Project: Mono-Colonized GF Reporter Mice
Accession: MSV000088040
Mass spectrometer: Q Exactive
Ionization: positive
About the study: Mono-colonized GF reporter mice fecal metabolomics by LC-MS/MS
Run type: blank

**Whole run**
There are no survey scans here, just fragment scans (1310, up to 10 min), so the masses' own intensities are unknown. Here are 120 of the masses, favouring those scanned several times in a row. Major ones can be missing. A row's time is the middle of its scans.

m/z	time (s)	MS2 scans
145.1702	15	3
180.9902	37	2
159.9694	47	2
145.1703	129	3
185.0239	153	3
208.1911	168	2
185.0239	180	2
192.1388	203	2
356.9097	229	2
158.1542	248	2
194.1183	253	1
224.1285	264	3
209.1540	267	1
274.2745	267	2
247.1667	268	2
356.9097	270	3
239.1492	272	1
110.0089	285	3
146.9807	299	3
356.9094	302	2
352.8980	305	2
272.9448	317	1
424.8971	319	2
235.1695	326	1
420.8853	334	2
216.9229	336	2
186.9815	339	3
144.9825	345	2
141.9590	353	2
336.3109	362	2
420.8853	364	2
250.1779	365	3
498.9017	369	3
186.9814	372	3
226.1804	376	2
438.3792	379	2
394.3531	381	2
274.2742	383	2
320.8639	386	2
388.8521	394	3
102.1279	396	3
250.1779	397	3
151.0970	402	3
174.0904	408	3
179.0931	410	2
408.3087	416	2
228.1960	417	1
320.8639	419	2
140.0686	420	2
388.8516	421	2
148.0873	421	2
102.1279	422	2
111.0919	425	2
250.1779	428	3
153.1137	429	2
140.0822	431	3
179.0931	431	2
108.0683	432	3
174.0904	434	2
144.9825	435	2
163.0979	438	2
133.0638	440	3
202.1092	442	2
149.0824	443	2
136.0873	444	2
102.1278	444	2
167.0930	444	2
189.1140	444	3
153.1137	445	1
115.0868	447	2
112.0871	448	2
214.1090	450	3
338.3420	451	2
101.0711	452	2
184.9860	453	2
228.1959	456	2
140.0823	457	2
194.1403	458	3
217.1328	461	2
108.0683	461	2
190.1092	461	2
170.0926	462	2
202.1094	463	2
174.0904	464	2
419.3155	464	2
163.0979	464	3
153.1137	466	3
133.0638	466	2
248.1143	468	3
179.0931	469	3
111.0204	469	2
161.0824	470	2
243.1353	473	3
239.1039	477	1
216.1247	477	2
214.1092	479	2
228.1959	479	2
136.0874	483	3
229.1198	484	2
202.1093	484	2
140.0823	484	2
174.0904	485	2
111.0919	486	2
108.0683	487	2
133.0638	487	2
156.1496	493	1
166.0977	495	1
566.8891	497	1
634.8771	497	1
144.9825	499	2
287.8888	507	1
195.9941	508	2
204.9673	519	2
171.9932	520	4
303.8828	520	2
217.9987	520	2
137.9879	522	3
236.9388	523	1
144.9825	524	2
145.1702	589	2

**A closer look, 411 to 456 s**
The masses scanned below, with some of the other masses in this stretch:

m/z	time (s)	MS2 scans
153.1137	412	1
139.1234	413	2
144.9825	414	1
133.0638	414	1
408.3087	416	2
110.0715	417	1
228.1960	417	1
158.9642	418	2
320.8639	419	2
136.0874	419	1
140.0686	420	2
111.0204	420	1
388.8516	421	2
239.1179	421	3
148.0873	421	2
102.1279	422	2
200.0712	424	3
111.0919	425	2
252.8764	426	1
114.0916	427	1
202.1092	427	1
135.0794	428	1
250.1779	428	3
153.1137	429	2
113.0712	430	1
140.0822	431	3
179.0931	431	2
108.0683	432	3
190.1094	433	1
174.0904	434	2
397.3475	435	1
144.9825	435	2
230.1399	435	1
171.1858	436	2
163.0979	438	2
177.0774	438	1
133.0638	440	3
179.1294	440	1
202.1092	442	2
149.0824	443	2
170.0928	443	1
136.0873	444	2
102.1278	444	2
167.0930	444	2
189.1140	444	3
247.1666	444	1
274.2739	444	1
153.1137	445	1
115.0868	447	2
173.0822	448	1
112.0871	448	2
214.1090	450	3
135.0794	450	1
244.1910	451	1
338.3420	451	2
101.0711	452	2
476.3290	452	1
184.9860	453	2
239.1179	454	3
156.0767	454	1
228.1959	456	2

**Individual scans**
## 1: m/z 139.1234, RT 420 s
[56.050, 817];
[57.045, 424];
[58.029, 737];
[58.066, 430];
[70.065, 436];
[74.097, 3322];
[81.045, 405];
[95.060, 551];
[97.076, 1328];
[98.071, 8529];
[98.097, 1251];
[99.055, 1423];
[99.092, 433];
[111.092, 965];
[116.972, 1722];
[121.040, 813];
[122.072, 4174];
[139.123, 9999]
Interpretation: Tentative composition C8H15N2+. This spectrum alone may not be enough to confirm it.

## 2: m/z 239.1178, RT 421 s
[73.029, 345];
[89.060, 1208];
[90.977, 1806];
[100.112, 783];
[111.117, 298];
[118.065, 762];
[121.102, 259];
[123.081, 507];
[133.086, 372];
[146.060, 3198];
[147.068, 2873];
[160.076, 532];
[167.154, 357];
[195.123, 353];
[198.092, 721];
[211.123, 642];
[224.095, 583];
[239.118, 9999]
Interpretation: Ion C15H15N2O+, likely [M+H]+ of C15H14N2O; structure open. This scan alone may not settle the call. Estimated probability 0.86.
Structure candidates for C15H14N2O [M+H]+, most likely first:
- 1-methyl-3-(pyridin-4-ylmethyl)-3H-indol-2-one, CN1C(=O)C(Cc2ccncc2)c2ccccc21 0.09
- 1-methyl-3-(pyridin-3-ylmethyl)-3H-indol-2-one, CN1C(=O)C(Cc2cccnc2)c2ccccc21 0.03
- other 0.88
Peaks:
- 239.118 = C15H15N2O+ precursor
- 224.095 = C14H12N2O+•
- 211.123 = C14H15N2+
- 198.092 = C13H12NO+
- 160.076 = C10H10NO+
- 147.068 = C9H9NO+•
- 146.060 = C9H8NO+
- 123.081 = C8H11O+
- 118.065 = C8H8N+

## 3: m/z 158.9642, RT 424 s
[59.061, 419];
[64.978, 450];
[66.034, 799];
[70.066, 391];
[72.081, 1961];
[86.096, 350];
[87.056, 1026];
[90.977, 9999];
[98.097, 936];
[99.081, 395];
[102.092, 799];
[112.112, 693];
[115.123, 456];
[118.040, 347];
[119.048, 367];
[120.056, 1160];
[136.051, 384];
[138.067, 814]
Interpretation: No confident match or formula.

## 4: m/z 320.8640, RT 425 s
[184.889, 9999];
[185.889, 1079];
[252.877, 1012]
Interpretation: Reads as inorganic or metal-containing ion. Estimated probability 0.80.

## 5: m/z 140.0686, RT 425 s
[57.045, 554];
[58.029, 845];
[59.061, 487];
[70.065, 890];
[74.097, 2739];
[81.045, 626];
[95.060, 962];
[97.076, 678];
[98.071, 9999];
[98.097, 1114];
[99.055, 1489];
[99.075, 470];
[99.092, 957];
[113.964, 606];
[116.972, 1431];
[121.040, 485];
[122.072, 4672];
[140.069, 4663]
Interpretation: Small ions: 99.055 C4H7N2O+, 98.071 C4H8N3+, 95.060 C5H7N2+, 81.045 C4H5N2+, 70.065 C4H8N+, 58.029 C2H4NO+.

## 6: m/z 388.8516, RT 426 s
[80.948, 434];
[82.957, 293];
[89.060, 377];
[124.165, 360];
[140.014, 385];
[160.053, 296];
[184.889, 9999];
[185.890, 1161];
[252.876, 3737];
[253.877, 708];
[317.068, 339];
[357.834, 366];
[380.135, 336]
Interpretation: Reads as inorganic or metal-containing ion. Estimated probability 0.80.

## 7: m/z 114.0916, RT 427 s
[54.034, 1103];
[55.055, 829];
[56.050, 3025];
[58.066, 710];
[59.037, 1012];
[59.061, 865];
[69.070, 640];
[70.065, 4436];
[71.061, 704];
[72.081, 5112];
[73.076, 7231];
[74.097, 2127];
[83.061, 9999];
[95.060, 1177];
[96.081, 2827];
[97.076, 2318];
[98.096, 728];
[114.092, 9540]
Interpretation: Ion C6H12NO+, likely [M+H]+ of C6H11NO; structure open.

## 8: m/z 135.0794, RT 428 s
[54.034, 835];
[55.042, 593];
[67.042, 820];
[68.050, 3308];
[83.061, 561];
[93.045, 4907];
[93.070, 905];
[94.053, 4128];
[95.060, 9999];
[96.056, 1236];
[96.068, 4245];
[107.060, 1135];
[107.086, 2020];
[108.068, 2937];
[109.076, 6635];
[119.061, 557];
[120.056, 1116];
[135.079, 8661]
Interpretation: Precursor loses HCN to 108.068, CO to 107.086. Small ions: 120.056 C6H6N3+, 119.061 C7H7N2+, 107.086 C8H11+, 107.060 C6H7N2+, 96.056 C4H6N3+, 95.060 C5H7N2+, 93.070 C7H9+, 93.045 C5H5N2+, 68.050 C4H6N+.

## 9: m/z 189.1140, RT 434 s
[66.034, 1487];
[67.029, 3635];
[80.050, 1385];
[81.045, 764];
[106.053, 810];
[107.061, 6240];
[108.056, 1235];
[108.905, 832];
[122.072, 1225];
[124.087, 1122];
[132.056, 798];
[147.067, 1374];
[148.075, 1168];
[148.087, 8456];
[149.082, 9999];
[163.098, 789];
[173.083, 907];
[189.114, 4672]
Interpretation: Tentative composition C10H13N4+. Estimated probability 0.69.
Peaks:
- 189.114 = C10H13N4+ precursor
- 173.083 = C9H9N4+
- 163.098 = C8H11N4+
- 149.082 = C7H9N4+
- 148.087 = C8H10N3+
- 148.075 = C7H8N4+•
- 147.067 = C7H7N4+
- 132.056 = C7H6N3+
- 124.087 = C6H10N3+
- 122.072 = C6H8N3+
- 108.056 = C5H6N3+
- 107.061 = C6H7N2+
- 81.045 = C4H5N2+
- 80.050 = C5H6N+
- 67.029 = C3H3N2+
- 66.034 = C4H4N+

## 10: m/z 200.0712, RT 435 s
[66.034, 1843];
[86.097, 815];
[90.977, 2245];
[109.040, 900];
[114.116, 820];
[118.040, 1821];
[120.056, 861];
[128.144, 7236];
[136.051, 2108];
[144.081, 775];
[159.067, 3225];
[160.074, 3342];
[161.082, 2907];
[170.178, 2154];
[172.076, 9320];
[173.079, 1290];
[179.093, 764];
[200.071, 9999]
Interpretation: Precursor loses CO to 172.076. Small ions: 159.067 C8H7N4+, 144.081 C10H10N+, 120.056 C6H6N3+, 66.034 C4H4N+.

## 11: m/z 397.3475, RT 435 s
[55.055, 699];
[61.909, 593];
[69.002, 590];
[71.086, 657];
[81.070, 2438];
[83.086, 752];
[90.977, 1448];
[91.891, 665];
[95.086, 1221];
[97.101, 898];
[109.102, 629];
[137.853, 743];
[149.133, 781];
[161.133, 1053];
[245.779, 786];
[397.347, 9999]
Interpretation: Tentative composition C28H45O+. Estimated probability 0.76.
Structure candidates for C28H44O [M+H]+, most likely first:
- Ergosta-7,22-dien-3-one, CC(C)C(C)C=CC(C)C1CCC2C3=CCC4CC(=O)CCC4(C)C3CCC21C 0.17
- CC(C)C(C)C=CC(C)C1CCC2C3CC(=O)C4CC=CCC4(C)C3CCC12C 0.10
- CC(C)C(C)C=CC(C)C1CCC2C3CC(=O)C45CC4CCC5(C)C3CCC12C 0.09
- CC(C)C(C)C=CC(C)C1CCC2C3CCC4CC=CCC4(C)C3C(=O)CC12C 0.08
- CCCC(C)C=CC(C)C1CCC2C3CC(=O)C45CC4CCC5(C)C3CCC12C 0.07
- other 0.49
Peaks:
- 397.347 = C28H45O+ precursor
- 161.133 = C12H17+
- 149.133 = C11H17+
- 109.102 = C8H13+
- 97.101 = C7H13+
- 95.086 = C7H11+
- 83.086 = C6H11+
- 81.070 = C6H9+
- 71.086 = C5H11+
- 55.055 = C4H7+

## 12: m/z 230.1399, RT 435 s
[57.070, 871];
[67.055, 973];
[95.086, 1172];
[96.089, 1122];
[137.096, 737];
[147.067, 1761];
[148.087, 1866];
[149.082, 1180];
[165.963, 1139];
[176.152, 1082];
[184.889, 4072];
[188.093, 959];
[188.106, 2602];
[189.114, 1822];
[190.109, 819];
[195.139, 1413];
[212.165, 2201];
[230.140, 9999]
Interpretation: Tentative composition C12H16N5+. This ion alone may not settle the call.

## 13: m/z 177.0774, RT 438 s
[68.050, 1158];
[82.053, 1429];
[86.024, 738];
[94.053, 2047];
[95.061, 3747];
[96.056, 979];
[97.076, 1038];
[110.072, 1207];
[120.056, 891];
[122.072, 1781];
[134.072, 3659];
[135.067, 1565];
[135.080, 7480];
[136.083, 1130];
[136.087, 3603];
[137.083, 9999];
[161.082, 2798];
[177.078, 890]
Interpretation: Tentative composition C8H9N4O+. Estimated probability 0.85.
Peaks:
- 177.078 = C8H9N4O+ precursor
- 135.080 = C7H9N3+•
- 135.067 = C6H7N4+
- 134.072 = C7H8N3+
- 122.072 = C6H8N3+
- 120.056 = C6H6N3+
- 110.072 = C5H8N3+
- 96.056 = C4H6N3+
- 95.061 = C5H7N2+
- 94.053 = C5H6N2+•
- 68.050 = C4H6N+

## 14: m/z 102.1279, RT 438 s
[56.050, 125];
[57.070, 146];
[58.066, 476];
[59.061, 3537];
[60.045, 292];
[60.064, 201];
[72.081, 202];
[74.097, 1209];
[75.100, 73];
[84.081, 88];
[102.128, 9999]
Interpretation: Ion formula C6H16N+; adduct and structure open.

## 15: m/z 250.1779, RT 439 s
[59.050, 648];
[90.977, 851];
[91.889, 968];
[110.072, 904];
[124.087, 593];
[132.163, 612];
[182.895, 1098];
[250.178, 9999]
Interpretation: Tentative composition C13H25NNaO2+. This ion alone may not settle the call.

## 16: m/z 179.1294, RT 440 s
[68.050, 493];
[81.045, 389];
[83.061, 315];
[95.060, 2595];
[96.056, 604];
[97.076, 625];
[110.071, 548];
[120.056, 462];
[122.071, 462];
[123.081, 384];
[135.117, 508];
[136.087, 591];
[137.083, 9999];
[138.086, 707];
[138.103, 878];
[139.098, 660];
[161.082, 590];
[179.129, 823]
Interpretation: Ion C9H15N4+, likely [M+H]+ of C9H14N4; structure open. Estimated probability 0.71.
Peaks:
- 179.129 = C9H15N4+ precursor
- 139.098 = C6H11N4+
- 138.103 = C7H12N3+
- 137.083 = C6H9N4+
- 136.087 = C7H10N3+
- 122.071 = C6H8N3+
- 120.056 = C6H6N3+
- 110.071 = C5H8N3+
- 97.076 = C5H9N2+
- 96.056 = C4H6N3+
- 95.060 = C5H7N2+
- 68.050 = C4H6N+

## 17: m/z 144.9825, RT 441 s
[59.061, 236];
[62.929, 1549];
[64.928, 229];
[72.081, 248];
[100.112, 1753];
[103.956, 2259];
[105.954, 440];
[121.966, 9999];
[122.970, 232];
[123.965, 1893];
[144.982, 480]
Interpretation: Reads as inorganic or metal-containing ion. Estimated probability 0.80.

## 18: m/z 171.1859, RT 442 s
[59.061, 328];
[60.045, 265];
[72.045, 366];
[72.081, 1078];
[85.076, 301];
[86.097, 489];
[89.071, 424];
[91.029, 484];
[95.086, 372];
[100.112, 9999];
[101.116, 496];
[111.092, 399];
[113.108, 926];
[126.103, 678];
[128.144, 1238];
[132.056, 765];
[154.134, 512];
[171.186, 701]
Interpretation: Ion C10H23N2+, likely [M+H]+ of C10H22N2; structure open. Estimated probability 0.78.
Peaks:
- 171.186 = C10H23N2+ precursor
- 128.144 = C8H18N+
- 113.108 = C6H13N2+
- 100.112 = C6H14N+
- 86.097 = C5H12N+
- 72.081 = C4H10N+

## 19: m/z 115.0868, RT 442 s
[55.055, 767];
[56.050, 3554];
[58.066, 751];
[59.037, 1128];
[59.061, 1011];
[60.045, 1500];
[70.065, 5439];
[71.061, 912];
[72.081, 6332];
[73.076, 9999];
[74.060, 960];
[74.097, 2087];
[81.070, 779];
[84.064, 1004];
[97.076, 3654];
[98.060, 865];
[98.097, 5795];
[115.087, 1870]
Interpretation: Ion C5H11N2O+, likely [M+H]+ of C5H10N2O; structure open. Estimated probability 0.90.
Peaks:
- 115.087 = C5H11N2O+ precursor
- 98.060 = C5H8NO+
- 97.076 = C5H9N2+
- 74.060 = C3H8NO+
- 73.076 = C3H9N2+
- 72.081 = C4H10N+
- 71.061 = C3H7N2+
- 70.065 = C4H8N+
- 60.045 = C2H6NO+
- 59.061 = C2H7N2+
- 58.066 = C3H8N+
- 56.050 = C3H6N+
- 55.055 = C4H7+

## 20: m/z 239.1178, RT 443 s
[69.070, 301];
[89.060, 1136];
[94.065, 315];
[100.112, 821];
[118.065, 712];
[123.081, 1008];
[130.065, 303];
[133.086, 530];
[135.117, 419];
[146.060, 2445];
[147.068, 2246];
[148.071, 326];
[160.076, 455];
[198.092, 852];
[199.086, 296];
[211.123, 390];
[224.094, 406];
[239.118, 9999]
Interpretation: Ion formula C15H15N2O+; adduct and structure open. This scan alone may not settle the call. Estimated probability 0.98.
Peaks:
- 239.118 = C15H15N2O+ precursor
- 224.094 = C14H12N2O+•
- 211.123 = C14H15N2+
- 198.092 = C13H12NO+
- 160.076 = C10H10NO+
- 147.068 = C9H9NO+•
- 146.060 = C9H8NO+
- 130.065 = C9H8N+
- 123.081 = C8H11O+
- 118.065 = C8H8N+
- 94.065 = C6H8N+
- 69.070 = C5H9+

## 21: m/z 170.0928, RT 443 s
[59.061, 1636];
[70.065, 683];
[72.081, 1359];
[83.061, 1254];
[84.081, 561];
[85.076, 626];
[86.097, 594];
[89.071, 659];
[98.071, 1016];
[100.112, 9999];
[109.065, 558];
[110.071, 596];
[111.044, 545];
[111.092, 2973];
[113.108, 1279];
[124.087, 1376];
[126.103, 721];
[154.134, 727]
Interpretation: Ion C7H12N3O2+, likely [M+H]+ of C7H11N3O2; structure open. Much of the strong signal is not assigned to this ion.

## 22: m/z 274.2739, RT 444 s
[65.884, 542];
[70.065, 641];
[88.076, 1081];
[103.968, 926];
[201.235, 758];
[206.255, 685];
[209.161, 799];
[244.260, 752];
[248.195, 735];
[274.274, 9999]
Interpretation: Ion formula C16H36NO2+; adduct and structure open.

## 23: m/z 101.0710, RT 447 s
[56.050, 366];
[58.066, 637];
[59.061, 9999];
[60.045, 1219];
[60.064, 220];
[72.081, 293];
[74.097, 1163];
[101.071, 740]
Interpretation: Ion C4H9N2O+, likely [M+H]+ of C4H8N2O; structure open. Estimated probability 0.80.
Peaks:
- 101.071 = C4H9N2O+ precursor
- 60.045 = C2H6NO+
- 59.061 = C2H7N2+
- 58.066 = C3H8N+

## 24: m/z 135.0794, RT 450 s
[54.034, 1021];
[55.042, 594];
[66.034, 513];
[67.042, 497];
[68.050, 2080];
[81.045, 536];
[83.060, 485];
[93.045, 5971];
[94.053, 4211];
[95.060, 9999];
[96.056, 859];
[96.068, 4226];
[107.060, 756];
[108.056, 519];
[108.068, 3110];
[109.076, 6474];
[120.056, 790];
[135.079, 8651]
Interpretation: Precursor loses HCN to 108.068. Small ions: 120.056 C6H6N3+, 108.056 C5H6N3+, 107.060 C6H7N2+, 96.056 C4H6N3+, 95.060 C5H7N2+, 93.045 C5H5N2+, 81.045 C4H5N2+, 68.050 C4H6N+, 66.034 C4H4N+.

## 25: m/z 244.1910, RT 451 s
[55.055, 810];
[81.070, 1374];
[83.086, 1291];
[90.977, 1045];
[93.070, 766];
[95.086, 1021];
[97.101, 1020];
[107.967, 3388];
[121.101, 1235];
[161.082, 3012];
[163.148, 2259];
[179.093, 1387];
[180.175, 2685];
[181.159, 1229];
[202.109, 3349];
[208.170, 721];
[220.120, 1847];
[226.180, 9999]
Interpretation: Ion C13H26NO3+, likely [M+H]+ of C13H25NO3; structure open. Estimated probability 0.85.
Structure candidates for C13H25NO3 [M+H]+, most likely first:
- 13-amino-13-oxotridecanoic acid, NC(=O)CCCCCCCCCCCC(=O)O (in silico) 0.13
- 12-formamidododecanoic acid, O=CNCCCCCCCCCCCC(=O)O 0.03
- other 0.84
Peaks:
- 226.180 = C13H24NO2+
- 208.170 = C13H22NO+
- 181.159 = C12H21O+
- 180.175 = C12H22N+
- 163.148 = C12H19+
- 121.101 = C9H13+
- 97.101 = C7H13+
- 95.086 = C7H11+
- 93.070 = C7H9+
- 83.086 = C6H11+
- 81.070 = C6H9+
- 55.055 = C4H7+

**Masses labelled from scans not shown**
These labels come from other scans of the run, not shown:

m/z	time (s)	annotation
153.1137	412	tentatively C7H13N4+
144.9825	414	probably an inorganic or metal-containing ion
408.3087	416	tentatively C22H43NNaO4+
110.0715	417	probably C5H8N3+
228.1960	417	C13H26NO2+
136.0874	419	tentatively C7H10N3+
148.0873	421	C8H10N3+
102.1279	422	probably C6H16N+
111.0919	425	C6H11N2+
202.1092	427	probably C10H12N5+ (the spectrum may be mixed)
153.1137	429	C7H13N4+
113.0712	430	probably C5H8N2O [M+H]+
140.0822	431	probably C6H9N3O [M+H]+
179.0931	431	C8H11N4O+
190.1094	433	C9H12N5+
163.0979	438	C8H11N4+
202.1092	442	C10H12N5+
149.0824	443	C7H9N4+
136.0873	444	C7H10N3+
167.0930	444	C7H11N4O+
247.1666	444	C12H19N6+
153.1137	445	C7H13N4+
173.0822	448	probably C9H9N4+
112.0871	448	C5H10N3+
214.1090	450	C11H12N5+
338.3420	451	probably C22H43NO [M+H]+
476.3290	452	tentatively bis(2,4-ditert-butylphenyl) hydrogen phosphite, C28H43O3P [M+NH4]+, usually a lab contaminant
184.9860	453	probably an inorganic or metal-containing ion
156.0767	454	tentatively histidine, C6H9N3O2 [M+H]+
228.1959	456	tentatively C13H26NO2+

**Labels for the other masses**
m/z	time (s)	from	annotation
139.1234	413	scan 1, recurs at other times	tentatively C8H15N2+ (perhaps background, or a peak's tail)
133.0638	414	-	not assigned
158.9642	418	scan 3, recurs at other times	not assigned (perhaps background, or a peak's tail)
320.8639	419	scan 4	probably an inorganic or metal-containing ion
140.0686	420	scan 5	not assigned
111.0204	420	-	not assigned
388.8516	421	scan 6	probably an inorganic or metal-containing ion
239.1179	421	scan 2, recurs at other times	probably C15H14N2O [M+H]+ (perhaps background, or a peak's tail)
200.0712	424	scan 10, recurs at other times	not assigned (perhaps background, or a peak's tail)
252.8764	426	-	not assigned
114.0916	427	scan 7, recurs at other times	probably C6H11NO [M+H]+ (perhaps background, or a peak's tail)
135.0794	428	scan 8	not assigned
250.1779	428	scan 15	tentatively C13H25NNaO2+
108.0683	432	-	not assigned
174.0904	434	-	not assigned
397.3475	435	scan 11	tentatively C28H45O+
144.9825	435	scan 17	probably an inorganic or metal-containing ion
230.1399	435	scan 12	tentatively C12H16N5+
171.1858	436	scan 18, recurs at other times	probably C10H22N2 [M+H]+ (perhaps background, or a peak's tail)
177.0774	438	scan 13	tentatively C8H9N4O+
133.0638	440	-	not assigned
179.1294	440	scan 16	probably C9H14N4 [M+H]+
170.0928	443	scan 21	probably C7H11N3O2 [M+H]+ (the spectrum may be mixed)
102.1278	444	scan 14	probably C6H16N+
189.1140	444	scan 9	tentatively C10H13N4+
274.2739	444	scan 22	probably C16H36NO2+
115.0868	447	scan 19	probably C5H10N2O [M+H]+
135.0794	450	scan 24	not assigned
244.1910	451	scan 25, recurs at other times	probably C13H25NO3 [M+H]+ (perhaps background, or a peak's tail)
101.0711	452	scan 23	probably C4H8N2O [M+H]+
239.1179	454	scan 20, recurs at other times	probably C15H15N2O+ (perhaps background, or a peak's tail)